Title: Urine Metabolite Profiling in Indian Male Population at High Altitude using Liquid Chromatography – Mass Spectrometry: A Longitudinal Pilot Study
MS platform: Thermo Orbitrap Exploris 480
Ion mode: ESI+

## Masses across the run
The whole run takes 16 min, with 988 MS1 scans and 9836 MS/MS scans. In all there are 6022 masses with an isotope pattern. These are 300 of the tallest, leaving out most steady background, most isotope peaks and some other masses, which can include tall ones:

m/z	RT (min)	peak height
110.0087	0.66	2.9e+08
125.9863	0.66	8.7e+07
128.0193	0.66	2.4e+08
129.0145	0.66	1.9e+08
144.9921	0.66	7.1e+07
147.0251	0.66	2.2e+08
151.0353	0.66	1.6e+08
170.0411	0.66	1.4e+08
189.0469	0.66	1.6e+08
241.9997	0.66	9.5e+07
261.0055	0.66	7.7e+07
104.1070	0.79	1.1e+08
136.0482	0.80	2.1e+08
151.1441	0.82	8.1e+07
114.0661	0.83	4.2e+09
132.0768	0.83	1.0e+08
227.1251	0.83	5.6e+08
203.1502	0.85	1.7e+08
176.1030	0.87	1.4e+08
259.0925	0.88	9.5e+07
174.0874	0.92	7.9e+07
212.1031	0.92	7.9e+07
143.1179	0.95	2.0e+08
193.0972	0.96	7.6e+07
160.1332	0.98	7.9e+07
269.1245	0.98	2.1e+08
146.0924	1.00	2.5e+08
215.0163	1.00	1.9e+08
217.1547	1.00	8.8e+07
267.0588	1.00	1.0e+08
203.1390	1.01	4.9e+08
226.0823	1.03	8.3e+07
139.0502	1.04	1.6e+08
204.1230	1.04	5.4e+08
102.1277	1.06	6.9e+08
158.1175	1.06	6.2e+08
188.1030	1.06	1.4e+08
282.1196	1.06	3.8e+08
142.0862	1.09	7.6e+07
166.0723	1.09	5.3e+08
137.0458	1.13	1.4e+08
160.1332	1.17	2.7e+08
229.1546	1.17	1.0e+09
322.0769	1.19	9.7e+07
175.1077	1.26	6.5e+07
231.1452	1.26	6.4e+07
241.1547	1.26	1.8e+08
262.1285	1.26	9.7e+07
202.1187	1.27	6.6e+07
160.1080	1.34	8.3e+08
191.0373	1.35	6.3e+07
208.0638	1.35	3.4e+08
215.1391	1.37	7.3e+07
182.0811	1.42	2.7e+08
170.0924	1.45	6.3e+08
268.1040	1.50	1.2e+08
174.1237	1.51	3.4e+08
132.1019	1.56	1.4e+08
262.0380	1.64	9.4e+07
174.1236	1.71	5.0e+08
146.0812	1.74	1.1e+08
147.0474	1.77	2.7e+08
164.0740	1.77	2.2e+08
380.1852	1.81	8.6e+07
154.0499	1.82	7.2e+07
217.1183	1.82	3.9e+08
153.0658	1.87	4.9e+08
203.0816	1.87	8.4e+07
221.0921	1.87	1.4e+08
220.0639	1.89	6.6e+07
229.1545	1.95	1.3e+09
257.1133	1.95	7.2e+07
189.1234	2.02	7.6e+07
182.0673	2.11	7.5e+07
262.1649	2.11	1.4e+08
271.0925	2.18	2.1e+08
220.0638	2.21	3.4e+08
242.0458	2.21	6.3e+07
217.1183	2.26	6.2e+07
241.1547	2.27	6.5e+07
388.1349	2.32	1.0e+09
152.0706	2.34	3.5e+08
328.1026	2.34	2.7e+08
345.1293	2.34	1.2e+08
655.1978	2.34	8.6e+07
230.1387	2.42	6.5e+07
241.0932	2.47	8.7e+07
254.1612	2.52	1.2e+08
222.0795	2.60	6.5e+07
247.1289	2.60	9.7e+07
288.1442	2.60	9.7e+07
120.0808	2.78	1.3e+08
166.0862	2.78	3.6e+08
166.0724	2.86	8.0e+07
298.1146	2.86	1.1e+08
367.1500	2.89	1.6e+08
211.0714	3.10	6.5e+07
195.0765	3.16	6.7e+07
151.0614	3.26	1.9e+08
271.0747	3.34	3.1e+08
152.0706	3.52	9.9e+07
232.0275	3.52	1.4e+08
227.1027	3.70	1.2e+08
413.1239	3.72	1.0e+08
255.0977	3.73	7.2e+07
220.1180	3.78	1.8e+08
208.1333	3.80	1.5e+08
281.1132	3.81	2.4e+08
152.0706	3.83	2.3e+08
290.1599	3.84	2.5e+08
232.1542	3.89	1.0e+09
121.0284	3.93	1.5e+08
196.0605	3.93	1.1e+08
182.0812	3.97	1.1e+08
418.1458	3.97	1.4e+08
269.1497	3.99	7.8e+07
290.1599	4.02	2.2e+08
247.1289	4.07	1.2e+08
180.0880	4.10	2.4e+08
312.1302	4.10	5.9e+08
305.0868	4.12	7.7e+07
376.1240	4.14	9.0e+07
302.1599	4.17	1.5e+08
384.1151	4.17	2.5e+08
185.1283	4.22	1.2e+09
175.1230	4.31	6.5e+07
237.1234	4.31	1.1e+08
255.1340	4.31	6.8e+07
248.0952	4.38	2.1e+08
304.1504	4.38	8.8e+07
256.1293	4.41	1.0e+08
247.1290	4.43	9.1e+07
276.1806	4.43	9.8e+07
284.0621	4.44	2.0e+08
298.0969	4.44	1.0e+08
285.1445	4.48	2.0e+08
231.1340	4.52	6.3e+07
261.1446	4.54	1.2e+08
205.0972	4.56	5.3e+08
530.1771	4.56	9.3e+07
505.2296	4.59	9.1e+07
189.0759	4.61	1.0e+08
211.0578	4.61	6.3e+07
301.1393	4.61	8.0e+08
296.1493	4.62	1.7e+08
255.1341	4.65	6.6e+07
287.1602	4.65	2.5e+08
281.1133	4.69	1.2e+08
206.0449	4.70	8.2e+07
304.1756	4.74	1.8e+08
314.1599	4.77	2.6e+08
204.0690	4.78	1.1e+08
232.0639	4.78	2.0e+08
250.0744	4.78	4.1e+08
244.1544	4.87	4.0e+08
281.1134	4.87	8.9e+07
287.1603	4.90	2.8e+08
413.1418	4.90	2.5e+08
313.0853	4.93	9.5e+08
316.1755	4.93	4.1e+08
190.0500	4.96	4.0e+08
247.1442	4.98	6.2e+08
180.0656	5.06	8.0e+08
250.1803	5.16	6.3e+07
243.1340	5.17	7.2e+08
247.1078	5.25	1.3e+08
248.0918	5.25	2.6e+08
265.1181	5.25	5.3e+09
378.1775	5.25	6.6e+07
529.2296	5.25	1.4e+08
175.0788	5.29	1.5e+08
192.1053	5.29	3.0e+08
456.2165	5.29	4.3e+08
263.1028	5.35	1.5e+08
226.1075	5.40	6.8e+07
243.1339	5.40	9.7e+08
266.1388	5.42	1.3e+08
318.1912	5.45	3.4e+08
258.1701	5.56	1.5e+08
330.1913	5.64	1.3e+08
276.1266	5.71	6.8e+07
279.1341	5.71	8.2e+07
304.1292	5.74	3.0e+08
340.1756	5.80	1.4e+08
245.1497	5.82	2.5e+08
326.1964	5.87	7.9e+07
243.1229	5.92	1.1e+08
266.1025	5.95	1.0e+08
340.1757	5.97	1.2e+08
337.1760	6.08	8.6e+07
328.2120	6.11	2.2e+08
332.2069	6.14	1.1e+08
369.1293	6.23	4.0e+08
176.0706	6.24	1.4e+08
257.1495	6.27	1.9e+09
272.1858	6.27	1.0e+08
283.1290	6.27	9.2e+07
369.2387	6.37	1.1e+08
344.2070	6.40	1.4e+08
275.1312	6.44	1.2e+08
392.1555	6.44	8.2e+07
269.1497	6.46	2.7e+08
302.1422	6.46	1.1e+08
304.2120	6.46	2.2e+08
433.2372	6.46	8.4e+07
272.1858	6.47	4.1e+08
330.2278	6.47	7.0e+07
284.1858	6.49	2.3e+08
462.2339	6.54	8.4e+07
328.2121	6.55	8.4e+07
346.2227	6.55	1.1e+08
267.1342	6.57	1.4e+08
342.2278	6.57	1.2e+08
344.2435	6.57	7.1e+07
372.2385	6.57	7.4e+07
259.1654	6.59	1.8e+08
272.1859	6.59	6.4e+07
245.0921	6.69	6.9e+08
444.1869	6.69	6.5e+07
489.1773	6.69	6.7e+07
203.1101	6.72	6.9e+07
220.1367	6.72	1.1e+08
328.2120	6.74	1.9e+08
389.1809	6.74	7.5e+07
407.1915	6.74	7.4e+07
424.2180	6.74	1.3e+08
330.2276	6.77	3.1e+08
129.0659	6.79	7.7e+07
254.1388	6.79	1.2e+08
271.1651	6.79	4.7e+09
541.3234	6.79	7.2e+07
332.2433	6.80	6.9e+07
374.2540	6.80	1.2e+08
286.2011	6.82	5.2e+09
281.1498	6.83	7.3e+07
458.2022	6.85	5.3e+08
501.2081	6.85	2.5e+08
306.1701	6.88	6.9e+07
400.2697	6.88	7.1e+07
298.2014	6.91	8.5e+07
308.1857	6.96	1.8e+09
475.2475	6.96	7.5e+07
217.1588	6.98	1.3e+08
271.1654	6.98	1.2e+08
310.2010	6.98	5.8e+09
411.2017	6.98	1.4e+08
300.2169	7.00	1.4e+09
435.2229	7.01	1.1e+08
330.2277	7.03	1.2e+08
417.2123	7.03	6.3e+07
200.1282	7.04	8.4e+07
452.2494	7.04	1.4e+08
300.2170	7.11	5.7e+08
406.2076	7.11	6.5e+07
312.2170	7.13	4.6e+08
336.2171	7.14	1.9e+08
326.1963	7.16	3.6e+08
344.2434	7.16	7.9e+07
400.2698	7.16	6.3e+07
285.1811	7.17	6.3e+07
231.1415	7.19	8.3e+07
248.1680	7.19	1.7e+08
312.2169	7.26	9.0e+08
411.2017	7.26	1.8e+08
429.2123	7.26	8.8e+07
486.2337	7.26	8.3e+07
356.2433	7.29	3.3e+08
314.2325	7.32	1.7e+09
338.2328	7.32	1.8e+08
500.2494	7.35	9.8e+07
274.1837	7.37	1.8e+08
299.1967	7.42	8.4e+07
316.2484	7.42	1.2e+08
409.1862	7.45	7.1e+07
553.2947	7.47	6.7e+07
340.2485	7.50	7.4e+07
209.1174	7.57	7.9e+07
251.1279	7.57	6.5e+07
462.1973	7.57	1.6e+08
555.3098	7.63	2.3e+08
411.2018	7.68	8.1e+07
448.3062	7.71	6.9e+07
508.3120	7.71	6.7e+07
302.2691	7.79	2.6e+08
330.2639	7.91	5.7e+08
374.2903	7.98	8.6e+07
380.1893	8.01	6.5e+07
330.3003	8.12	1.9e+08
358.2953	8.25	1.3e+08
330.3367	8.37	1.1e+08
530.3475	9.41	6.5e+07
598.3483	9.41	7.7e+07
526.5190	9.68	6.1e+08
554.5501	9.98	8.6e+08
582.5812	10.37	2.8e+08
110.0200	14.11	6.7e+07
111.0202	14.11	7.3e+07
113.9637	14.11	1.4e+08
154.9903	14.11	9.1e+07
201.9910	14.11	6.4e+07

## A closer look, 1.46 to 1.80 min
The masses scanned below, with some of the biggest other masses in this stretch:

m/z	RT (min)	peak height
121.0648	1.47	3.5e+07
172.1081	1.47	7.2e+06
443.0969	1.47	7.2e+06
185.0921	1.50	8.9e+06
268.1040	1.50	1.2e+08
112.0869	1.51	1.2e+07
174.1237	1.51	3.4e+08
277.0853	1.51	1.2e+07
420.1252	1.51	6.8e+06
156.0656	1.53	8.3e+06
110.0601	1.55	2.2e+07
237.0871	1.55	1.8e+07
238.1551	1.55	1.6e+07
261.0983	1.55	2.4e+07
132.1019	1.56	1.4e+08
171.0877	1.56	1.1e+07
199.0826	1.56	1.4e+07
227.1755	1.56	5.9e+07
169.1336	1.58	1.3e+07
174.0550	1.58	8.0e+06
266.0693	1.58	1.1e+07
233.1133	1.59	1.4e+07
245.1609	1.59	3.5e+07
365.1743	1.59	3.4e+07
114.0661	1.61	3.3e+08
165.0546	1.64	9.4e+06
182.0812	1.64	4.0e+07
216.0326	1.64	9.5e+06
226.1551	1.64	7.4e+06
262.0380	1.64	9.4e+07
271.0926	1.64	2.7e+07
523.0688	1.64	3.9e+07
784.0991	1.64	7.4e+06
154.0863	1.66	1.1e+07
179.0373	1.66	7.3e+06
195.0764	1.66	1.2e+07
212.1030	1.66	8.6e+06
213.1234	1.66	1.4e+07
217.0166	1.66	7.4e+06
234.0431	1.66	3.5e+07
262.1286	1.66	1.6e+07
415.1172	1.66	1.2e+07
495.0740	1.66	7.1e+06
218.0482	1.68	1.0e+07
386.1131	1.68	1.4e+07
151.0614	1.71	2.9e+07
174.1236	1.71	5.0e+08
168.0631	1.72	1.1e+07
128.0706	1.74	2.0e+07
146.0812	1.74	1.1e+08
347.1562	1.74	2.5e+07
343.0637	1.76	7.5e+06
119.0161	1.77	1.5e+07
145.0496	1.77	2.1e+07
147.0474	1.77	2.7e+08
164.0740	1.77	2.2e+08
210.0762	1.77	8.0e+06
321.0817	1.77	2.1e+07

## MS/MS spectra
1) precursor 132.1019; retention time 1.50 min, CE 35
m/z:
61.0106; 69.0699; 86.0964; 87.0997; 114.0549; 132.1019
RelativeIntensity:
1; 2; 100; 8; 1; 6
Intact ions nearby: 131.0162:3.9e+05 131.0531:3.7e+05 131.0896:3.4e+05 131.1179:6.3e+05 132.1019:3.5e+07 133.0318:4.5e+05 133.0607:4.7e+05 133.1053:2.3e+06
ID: Tentatively Leucine, CC(C)CC(N)C(=O)O or a related isomer (C6H13NO2, [M+H]+). Likely class: Carboxylic acids and derivatives.
Peaks: 132.1019 = precursor | 86.0964 = C5H12N+ loss of CH2O2

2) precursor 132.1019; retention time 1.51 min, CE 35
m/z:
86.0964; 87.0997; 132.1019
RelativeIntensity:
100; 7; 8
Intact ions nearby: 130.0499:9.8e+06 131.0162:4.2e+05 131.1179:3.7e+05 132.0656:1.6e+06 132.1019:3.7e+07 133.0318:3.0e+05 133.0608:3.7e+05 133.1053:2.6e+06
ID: Tentatively Leucine, CC(C)CC(N)C(=O)O or a related isomer (C6H13NO2, [M+H]+).
Peaks: 132.1019 = precursor | 86.0964 = C5H12N+ loss of CH2O2

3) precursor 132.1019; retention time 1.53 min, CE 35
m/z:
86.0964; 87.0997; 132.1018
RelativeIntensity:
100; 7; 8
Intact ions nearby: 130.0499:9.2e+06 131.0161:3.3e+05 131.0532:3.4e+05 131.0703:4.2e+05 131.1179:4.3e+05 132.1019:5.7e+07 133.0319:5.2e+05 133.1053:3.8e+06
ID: Tentatively Leucine, CC(C)CC(N)C(=O)O or a related isomer (C6H13NO2, [M+H]+). Likely class: Carboxylic acids and derivatives.
Peaks: 132.1018 = precursor | 86.0964 = C5H12N+ loss of CH2O2

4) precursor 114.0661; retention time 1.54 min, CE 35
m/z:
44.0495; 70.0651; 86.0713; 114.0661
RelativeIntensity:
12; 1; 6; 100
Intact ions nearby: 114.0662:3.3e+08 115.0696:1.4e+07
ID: C4H8N3O+; most likely C4H7N3O as [M+H]+. No structure assigned.
Peaks: 114.0661 = precursor | 86.0713 = C3H8N3+ loss of CO | 44.0495 = C2H6N+ loss of C2H2N2O
Chance of each structure for C4H7N3O [M+H]+: 30% Creatinine, CN1CC(=O)NC1=N | 70% none of these

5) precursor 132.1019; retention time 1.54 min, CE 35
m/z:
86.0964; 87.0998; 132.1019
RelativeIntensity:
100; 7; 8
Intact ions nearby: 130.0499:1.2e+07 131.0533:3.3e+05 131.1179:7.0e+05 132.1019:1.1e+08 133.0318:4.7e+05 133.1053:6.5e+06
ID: Tentatively Leucine, CC(C)CC(N)C(=O)O or a related isomer (C6H13NO2, [M+H]+). Likely class: Carboxylic acids and derivatives.
Peaks: 132.1019 = precursor | 86.0964 = C5H12N+ loss of CH2O2

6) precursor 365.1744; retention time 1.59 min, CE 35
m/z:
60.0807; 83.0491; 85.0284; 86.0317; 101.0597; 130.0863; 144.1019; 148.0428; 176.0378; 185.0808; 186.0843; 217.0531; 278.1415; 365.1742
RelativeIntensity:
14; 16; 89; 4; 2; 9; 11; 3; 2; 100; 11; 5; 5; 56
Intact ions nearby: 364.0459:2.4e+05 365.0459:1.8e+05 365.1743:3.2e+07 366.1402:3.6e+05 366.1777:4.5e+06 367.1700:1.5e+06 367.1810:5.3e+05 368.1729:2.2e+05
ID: C15H29N2O6S+; most likely C15H28N2O6S as [M+H]+. No structure assigned.
Peaks: 365.1742 = precursor | 278.1415 = C12H24NO4S+ loss of C3H5NO2 | 217.0531 = C9H13O4S+ | 185.0808 = C9H13O4+ | 144.1019 = C7H14NO2+ | 130.0863 = C6H12NO2+ | 85.0284 = C4H5O2+ | 83.0491 = C5H7O+ | 60.0807 = C3H10N+
Chance of each structure for C15H28N2O6S [M+H]+: 12% CC(SCC(N)C(=O)O)C(C)C(=O)OC(CC(=O)[O-])C[N+](C)(C)C (in silico) | 88% none of these

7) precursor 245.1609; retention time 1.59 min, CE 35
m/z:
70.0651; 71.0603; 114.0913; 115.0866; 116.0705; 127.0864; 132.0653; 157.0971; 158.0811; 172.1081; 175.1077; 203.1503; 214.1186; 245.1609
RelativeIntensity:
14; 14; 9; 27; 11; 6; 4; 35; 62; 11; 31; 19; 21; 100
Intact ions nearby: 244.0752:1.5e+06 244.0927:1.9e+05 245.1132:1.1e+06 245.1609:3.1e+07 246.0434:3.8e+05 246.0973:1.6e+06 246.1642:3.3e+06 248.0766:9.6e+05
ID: C10H21N4O3+; most likely C10H20N4O3 as [M+H]+. No structure assigned. Likely class: Carboxylic acids and derivatives.
Peaks: 245.1609 = precursor | 214.1186 = C9H16N3O3+ loss of CH5N | 203.1503 = C8H19N4O2+ loss of C2H2O | 175.1077 = C7H15N2O3+ loss of C3H6N2 | 172.1081 = C7H14N3O2+ loss of C3H7NO | 158.0811 = C7H12NO3+ loss of C3H9N3 | 157.0971 = C7H13N2O2+ loss of C3H8N2O | 132.0653 = C5H10NO3+ | 127.0864 = C6H11N2O+ | 116.0705 = C5H10NO2+ | 115.0866 = C5H11N2O+ | 114.0913 = C6H12NO+ | 71.0603 = C3H7N2+ | 70.0651 = C4H8N+
Chance of each structure for C10H20N4O3 [M+H]+: 23% CN=C(NC)NCCCC(NC(C)=O)C(=O)O (in silico) | 77% none of these

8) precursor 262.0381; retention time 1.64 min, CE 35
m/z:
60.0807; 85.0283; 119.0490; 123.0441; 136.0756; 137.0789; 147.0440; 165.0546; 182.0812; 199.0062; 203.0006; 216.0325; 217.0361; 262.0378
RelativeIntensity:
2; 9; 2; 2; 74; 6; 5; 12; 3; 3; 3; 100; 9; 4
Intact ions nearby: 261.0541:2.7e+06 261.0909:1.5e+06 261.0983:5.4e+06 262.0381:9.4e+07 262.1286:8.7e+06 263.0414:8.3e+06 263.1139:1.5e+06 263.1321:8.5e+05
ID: Ion formula C9H12NO6S+; adduct and structure open. Likely class: Carboxylic acids and derivatives.
Peaks: 262.0378 = precursor | 216.0325 = C8H10NO4S+ loss of CH2O2 | 165.0546 = C9H9O3+ loss of H3NO3S | 136.0756 = C8H10NO+ | 85.0283 = C4H5O2+

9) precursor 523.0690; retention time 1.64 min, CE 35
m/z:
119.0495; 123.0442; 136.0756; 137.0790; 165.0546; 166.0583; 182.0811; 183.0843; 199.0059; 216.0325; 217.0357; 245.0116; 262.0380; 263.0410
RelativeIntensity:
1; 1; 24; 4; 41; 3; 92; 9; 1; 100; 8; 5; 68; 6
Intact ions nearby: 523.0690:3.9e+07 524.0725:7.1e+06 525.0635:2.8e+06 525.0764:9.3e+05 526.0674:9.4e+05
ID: Ion formula C18H23N2O12S2+; adduct and structure open. Likely class: Carboxylic acids and derivatives.
Peaks: 262.0380 = C9H12NO6S+ | 245.0116 = C9H9O6S+ | 216.0325 = C8H10NO4S+ | 182.0811 = C9H12NO3+ | 165.0546 = C9H9O3+ | 136.0756 = C8H10NO+

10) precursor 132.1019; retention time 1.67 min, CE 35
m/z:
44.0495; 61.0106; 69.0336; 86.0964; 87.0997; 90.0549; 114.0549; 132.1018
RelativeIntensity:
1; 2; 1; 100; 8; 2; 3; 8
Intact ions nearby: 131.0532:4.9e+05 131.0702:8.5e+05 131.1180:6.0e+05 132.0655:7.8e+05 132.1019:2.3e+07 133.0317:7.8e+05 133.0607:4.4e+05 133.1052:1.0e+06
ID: C6H14NO2+; most likely C6H13NO2 as [M+H]+. No structure assigned. Likely class: Carboxylic acids and derivatives.
Peaks: 132.1018 = precursor | 86.0964 = C5H12N+ loss of CH2O2
Chance of each structure for C6H13NO2 [M+H]+: 10% 2-(propylamino)propanoic acid, CCCNC(C)C(=O)O | 9% Leucine, CC(C)CC(N)C(=O)O | 81% none of these

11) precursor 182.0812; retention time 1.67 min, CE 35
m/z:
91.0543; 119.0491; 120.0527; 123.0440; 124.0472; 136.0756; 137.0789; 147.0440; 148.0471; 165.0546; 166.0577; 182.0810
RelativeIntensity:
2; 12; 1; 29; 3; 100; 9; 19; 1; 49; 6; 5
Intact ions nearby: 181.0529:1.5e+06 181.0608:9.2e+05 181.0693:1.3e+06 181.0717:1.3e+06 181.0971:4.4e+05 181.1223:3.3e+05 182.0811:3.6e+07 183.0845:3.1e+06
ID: C9H11NO3, seen as [M+H]+. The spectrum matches Tyrosine, NC(Cc1ccc(O)cc1)C(=O)O (MSI level 2).
Peaks: 182.0810 = precursor | 165.0546 = C9H9O3+ loss of NH3 | 147.0440 = C9H7O2+ loss of H2O + NH3 | 136.0756 = C8H10NO+ loss of CH2O2 | 123.0440 = C7H7O2+ loss of C2H5NO | 119.0491 = C8H7O+ loss of CH5NO2 | 91.0543 = C7H7+ loss of C2H5NO3

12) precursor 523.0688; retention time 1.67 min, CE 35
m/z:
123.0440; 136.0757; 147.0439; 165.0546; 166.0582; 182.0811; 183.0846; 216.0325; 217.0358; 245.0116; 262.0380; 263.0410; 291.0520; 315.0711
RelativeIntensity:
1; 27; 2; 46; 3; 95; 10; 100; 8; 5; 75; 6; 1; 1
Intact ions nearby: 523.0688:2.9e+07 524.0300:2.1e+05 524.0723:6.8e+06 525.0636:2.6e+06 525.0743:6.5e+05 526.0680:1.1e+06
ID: Ion formula C18H23N2O12S2+; adduct and structure open.
Peaks: 262.0380 = C9H12NO6S+ | 245.0116 = C9H9O6S+ | 216.0325 = C8H10NO4S+ | 182.0811 = C9H12NO3+ | 165.0546 = C9H9O3+ | 136.0757 = C8H10NO+

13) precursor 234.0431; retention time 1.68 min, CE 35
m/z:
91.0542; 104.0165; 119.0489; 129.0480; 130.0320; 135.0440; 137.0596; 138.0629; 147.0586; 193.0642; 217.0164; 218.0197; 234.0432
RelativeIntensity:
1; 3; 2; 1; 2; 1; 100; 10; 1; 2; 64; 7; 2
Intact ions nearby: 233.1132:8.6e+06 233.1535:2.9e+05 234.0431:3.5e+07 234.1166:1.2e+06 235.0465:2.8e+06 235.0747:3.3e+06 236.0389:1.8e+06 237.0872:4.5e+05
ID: Ion formula C8H12NO5S+; adduct and structure open.
Peaks: 234.0432 = precursor | 217.0164 = C8H9O5S+ loss of NH3 | 137.0596 = C8H9O2+ loss of H3NO3S

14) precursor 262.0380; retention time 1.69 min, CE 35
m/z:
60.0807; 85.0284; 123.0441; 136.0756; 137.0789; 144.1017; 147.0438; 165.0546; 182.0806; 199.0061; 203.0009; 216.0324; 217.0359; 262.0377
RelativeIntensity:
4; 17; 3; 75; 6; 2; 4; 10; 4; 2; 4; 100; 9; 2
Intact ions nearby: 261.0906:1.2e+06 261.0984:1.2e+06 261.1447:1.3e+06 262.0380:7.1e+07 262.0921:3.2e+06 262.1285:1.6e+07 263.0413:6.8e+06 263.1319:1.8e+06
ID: Ion formula C9H12NO6S+; adduct and structure open. Likely class: Carboxylic acids and derivatives.
Peaks: 262.0377 = precursor | 216.0324 = C8H10NO4S+ loss of CH2O2 | 165.0546 = C9H9O3+ loss of H3NO3S | 136.0756 = C8H10NO+ | 85.0284 = C4H5O2+

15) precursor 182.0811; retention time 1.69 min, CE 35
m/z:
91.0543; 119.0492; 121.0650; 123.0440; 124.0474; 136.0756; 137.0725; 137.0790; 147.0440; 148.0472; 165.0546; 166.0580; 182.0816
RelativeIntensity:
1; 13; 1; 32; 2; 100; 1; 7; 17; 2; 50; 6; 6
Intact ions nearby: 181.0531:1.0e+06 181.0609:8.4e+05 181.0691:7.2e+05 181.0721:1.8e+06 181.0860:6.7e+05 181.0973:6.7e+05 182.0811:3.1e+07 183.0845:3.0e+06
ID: [M+H]+ of Tyrosine (C9H11NO3); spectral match. NC(Cc1ccc(O)cc1)C(=O)O. Class: Organic acids and derivatives > Carboxylic acids and derivatives.
Peaks: 182.0816 = precursor | 165.0546 = C9H9O3+ loss of NH3 | 147.0440 = C9H7O2+ loss of H2O + NH3 | 136.0756 = C8H10NO+ loss of CH2O2 | 123.0440 = C7H7O2+ loss of C2H5NO | 121.0650 = C8H9O+ loss of CH3NO2 | 119.0492 = C8H7O+ loss of CH5NO2 | 91.0543 = C7H7+ loss of C2H5NO3

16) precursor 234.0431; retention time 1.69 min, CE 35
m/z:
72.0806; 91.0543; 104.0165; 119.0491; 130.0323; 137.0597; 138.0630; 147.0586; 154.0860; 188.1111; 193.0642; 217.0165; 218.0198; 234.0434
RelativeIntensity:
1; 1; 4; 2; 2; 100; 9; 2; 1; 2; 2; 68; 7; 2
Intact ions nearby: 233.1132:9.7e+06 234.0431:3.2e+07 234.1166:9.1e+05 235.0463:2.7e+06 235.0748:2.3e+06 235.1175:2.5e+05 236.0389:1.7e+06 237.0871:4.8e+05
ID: Ion formula C8H12NO5S+; adduct and structure open. Likely class: Organic sulfuric acids and derivatives.
Peaks: 234.0434 = precursor | 217.0165 = C8H9O5S+ loss of NH3 | 137.0597 = C8H9O2+ loss of H3NO3S

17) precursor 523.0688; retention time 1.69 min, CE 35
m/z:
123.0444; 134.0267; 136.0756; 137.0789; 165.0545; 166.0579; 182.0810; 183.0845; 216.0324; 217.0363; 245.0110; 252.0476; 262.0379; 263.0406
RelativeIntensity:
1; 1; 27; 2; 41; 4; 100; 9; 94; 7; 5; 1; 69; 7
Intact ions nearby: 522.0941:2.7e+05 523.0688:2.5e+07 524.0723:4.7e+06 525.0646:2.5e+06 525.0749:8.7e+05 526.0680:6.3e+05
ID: Ion formula C18H23N2O12S2+; adduct and structure open. Likely class: Carboxylic acids and derivatives.
Peaks: 262.0379 = C9H12NO6S+ | 245.0110 = C9H9O6S+ | 216.0324 = C8H10NO4S+ | 182.0810 = C9H12NO3+ | 165.0545 = C9H9O3+ | 136.0756 = C8H10NO+

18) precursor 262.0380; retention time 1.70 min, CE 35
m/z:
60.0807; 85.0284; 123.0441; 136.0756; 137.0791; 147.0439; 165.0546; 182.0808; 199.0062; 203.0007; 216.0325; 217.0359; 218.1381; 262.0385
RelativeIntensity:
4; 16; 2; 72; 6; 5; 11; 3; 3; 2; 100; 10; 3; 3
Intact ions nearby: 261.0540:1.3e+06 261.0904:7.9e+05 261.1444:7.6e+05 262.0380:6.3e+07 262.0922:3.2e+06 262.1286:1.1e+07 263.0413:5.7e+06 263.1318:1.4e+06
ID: Ion formula C9H12NO6S+; adduct and structure open.
Peaks: 262.0385 = precursor | 216.0325 = C8H10NO4S+ loss of CH2O2 | 165.0546 = C9H9O3+ loss of H3NO3S | 136.0756 = C8H10NO+ | 85.0284 = C4H5O2+

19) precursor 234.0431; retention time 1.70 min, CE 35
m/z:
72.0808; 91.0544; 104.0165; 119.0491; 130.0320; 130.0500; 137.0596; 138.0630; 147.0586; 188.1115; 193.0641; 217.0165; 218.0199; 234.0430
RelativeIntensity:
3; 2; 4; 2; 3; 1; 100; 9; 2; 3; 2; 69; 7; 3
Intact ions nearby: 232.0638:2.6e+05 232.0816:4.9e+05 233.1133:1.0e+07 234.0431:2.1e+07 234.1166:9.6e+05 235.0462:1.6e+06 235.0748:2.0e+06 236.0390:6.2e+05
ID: Ion formula C8H12NO5S+; adduct and structure open. Likely class: Organic sulfuric acids and derivatives.
Peaks: 234.0430 = precursor | 217.0165 = C8H9O5S+ loss of NH3 | 137.0596 = C8H9O2+ loss of H3NO3S

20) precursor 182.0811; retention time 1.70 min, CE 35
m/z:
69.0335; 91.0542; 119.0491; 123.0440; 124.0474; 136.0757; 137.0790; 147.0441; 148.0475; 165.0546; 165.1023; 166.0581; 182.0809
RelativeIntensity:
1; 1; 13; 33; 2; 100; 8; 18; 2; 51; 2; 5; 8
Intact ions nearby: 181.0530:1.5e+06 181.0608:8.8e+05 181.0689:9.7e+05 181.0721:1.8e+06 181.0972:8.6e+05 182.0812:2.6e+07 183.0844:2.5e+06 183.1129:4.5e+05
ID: Level 2: Tyrosine | C9H11NO3 | [M+H]+ | NC(Cc1ccc(O)cc1)C(=O)O. Class: Organic acids and derivatives / Carboxylic acids and derivatives.
Peaks: 182.0809 = precursor | 165.0546 = C9H9O3+ loss of NH3 | 147.0441 = C9H7O2+ loss of H2O + NH3 | 136.0757 = C8H10NO+ loss of CH2O2 | 123.0440 = C7H7O2+ loss of C2H5NO | 119.0491 = C8H7O+ loss of CH5NO2 | 91.0542 = C7H7+ loss of C2H5NO3

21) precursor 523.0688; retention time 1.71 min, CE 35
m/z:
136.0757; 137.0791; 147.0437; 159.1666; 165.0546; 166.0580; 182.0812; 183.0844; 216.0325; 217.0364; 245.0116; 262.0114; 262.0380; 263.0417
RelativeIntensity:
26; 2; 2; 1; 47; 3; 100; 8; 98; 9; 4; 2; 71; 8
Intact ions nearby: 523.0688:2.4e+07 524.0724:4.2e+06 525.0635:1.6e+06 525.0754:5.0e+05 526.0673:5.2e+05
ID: Ion formula C18H23N2O12S2+; adduct and structure open. Likely class: Carboxylic acids and derivatives.
Peaks: 262.0380 = C9H12NO6S+ | 245.0116 = C9H9O6S+ | 216.0325 = C8H10NO4S+ | 182.0812 = C9H12NO3+ | 165.0546 = C9H9O3+ | 136.0757 = C8H10NO+

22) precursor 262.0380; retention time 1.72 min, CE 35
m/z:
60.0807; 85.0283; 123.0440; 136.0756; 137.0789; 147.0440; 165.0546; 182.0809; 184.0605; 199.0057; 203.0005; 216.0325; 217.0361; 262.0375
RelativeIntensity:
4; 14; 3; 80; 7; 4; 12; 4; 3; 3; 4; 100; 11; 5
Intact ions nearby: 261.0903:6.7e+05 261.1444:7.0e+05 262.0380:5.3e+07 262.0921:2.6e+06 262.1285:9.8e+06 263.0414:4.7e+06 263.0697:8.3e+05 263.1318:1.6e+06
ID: Ion formula C9H12NO6S+; adduct and structure open. Likely class: Carboxylic acids and derivatives.
Peaks: 262.0375 = precursor | 216.0325 = C8H10NO4S+ loss of CH2O2 | 182.0809 = C9H12NO3+ loss of SO3 | 165.0546 = C9H9O3+ loss of H3NO3S | 136.0756 = C8H10NO+ | 85.0283 = C4H5O2+

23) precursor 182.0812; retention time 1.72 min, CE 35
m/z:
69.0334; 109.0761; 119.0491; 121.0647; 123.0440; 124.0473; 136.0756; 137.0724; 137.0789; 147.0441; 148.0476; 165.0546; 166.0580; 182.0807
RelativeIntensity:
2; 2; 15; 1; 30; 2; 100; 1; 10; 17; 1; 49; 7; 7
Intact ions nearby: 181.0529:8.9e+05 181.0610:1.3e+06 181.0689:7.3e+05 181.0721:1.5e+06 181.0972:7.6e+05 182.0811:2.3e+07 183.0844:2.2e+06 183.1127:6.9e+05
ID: Level 2: Tyrosine | C9H11NO3 | [M+H]+ | NC(Cc1ccc(O)cc1)C(=O)O. (Carboxylic acids and derivatives).
Peaks: 182.0807 = precursor | 165.0546 = C9H9O3+ loss of NH3 | 147.0441 = C9H7O2+ loss of H2O + NH3 | 136.0756 = C8H10NO+ loss of CH2O2 | 123.0440 = C7H7O2+ loss of C2H5NO | 121.0647 = C8H9O+ loss of CH3NO2 | 119.0491 = C8H7O+ loss of CH5NO2

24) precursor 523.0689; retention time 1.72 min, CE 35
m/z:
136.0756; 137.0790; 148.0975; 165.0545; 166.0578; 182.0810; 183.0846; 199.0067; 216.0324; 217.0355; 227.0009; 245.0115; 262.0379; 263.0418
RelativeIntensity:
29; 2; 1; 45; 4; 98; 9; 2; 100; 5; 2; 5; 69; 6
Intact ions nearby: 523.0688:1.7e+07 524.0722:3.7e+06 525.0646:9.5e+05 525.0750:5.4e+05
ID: Ion formula C18H23N2O12S2+; adduct and structure open. Likely class: Carboxylic acids and derivatives.
Peaks: 262.0379 = C9H12NO6S+ | 245.0115 = C9H9O6S+ | 216.0324 = C8H10NO4S+ | 182.0810 = C9H12NO3+ | 165.0545 = C9H9O3+ | 136.0756 = C8H10NO+

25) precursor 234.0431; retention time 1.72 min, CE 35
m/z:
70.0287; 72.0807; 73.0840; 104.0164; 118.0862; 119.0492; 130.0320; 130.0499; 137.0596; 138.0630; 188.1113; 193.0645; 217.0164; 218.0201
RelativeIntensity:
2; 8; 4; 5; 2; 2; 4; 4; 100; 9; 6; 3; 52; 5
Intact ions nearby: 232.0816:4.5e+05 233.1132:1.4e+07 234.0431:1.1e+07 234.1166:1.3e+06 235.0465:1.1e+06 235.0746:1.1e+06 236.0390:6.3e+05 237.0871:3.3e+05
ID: Ion formula C8H12NO5S+; adduct and structure open.
Peaks: 217.0164 = C8H9O5S+ loss of NH3 | 137.0596 = C8H9O2+ loss of H3NO3S | 104.0164 = C3H6NOS+ | 72.0807 = C4H10N+

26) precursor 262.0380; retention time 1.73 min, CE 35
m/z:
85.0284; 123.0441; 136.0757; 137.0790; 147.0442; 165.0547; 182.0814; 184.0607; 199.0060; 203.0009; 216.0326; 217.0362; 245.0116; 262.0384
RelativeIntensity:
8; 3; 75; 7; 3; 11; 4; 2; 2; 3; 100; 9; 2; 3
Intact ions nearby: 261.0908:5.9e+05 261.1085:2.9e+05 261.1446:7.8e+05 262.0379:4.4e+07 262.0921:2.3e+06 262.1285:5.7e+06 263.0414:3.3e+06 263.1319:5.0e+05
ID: Ion formula C9H12NO6S+; adduct and structure open. Likely class: Carboxylic acids and derivatives.
Peaks: 262.0384 = precursor | 216.0326 = C8H10NO4S+ loss of CH2O2 | 165.0547 = C9H9O3+ loss of H3NO3S | 136.0757 = C8H10NO+ | 85.0284 = C4H5O2+

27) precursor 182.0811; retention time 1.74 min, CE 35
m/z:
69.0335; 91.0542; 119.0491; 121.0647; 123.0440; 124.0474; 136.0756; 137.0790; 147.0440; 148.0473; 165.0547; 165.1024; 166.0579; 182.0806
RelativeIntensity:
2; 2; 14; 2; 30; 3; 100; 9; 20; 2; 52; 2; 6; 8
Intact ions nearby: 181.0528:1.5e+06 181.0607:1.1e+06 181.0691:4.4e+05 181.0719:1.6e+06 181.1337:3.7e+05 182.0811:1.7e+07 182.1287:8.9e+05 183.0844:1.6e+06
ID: Level 2: Tyrosine | C9H11NO3 | [M+H]+ | NC(Cc1ccc(O)cc1)C(=O)O.
Peaks: 182.0806 = precursor | 165.0547 = C9H9O3+ loss of NH3 | 147.0440 = C9H7O2+ loss of H2O + NH3 | 136.0756 = C8H10NO+ loss of CH2O2 | 123.0440 = C7H7O2+ loss of C2H5NO | 121.0647 = C8H9O+ loss of CH3NO2 | 119.0491 = C8H7O+ loss of CH5NO2 | 91.0542 = C7H7+ loss of C2H5NO3

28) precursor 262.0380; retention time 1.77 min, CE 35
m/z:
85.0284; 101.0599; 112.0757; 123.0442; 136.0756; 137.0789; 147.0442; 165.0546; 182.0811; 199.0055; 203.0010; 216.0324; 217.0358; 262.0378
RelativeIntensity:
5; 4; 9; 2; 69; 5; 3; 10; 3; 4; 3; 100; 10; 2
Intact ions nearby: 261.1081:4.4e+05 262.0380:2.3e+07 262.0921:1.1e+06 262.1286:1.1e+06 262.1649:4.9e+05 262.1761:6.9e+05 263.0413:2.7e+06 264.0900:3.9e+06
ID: Ion formula C9H12NO6S+; adduct and structure open. Likely class: Carboxylic acids and derivatives.
Peaks: 262.0378 = precursor | 216.0324 = C8H10NO4S+ loss of CH2O2 | 165.0546 = C9H9O3+ loss of H3NO3S | 136.0756 = C8H10NO+ | 112.0757 = C6H10NO+ | 101.0599 = C5H9O2+ | 85.0284 = C4H5O2+

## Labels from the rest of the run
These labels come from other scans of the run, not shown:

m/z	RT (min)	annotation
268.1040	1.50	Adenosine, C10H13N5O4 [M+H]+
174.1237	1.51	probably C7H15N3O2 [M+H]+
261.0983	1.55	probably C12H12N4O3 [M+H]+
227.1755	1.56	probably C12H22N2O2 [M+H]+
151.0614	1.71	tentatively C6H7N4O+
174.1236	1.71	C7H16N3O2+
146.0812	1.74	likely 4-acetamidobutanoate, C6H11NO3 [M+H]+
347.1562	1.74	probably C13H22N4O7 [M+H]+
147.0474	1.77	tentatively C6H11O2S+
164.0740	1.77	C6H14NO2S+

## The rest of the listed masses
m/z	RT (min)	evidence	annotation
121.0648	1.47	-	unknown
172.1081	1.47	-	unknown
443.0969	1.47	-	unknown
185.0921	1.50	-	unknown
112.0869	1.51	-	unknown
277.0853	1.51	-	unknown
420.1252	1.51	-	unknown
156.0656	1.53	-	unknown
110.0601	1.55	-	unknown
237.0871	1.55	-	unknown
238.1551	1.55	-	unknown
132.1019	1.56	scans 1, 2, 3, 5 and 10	tentatively Leucine or an isomer, C6H13NO2 [M+H]+
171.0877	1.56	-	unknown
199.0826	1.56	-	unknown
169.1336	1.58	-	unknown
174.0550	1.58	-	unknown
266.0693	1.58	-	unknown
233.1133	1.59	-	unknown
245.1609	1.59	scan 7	probably C10H20N4O3 [M+H]+
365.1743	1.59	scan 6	probably C15H28N2O6S [M+H]+
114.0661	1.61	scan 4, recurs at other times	probably C4H7N3O [M+H]+ (perhaps background, or a peak's tail)
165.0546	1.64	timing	probably an in-source fragment of the molecule that gives 262.0380 (C9H12NO6S+)
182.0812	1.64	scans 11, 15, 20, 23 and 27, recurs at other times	putatively Tyrosine, C9H11NO3 [M+H]+ (perhaps background, or a peak's tail)
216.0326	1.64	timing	probably an in-source fragment of the molecule that gives 262.0380 (C9H12NO6S+)
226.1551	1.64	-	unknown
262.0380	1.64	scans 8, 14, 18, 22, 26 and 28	C9H12NO6S+
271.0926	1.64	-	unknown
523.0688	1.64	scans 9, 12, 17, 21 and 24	C18H23N2O12S2+
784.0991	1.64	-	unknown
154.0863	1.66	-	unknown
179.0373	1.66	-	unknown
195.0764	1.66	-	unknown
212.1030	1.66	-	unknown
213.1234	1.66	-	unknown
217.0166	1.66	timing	probably an in-source fragment of the molecule that gives 234.0431 (C8H12NO5S+)
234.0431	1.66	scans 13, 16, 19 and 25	C8H12NO5S+
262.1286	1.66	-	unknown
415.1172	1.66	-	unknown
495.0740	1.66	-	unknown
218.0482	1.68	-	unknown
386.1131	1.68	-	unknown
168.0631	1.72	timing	probably [M+Na]+ of the molecule that gives 146.0812 (likely 4-acetamidobutanoate)
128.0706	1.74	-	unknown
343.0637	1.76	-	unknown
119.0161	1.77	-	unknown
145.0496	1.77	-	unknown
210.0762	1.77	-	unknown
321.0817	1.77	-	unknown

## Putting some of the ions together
- At 1.74 min, 2 masses probably come from one molecule, likely 4-acetamidobutanoate (C6H11NO3): 146.0812 [M+H]+ and 168.0631 [M+Na]+.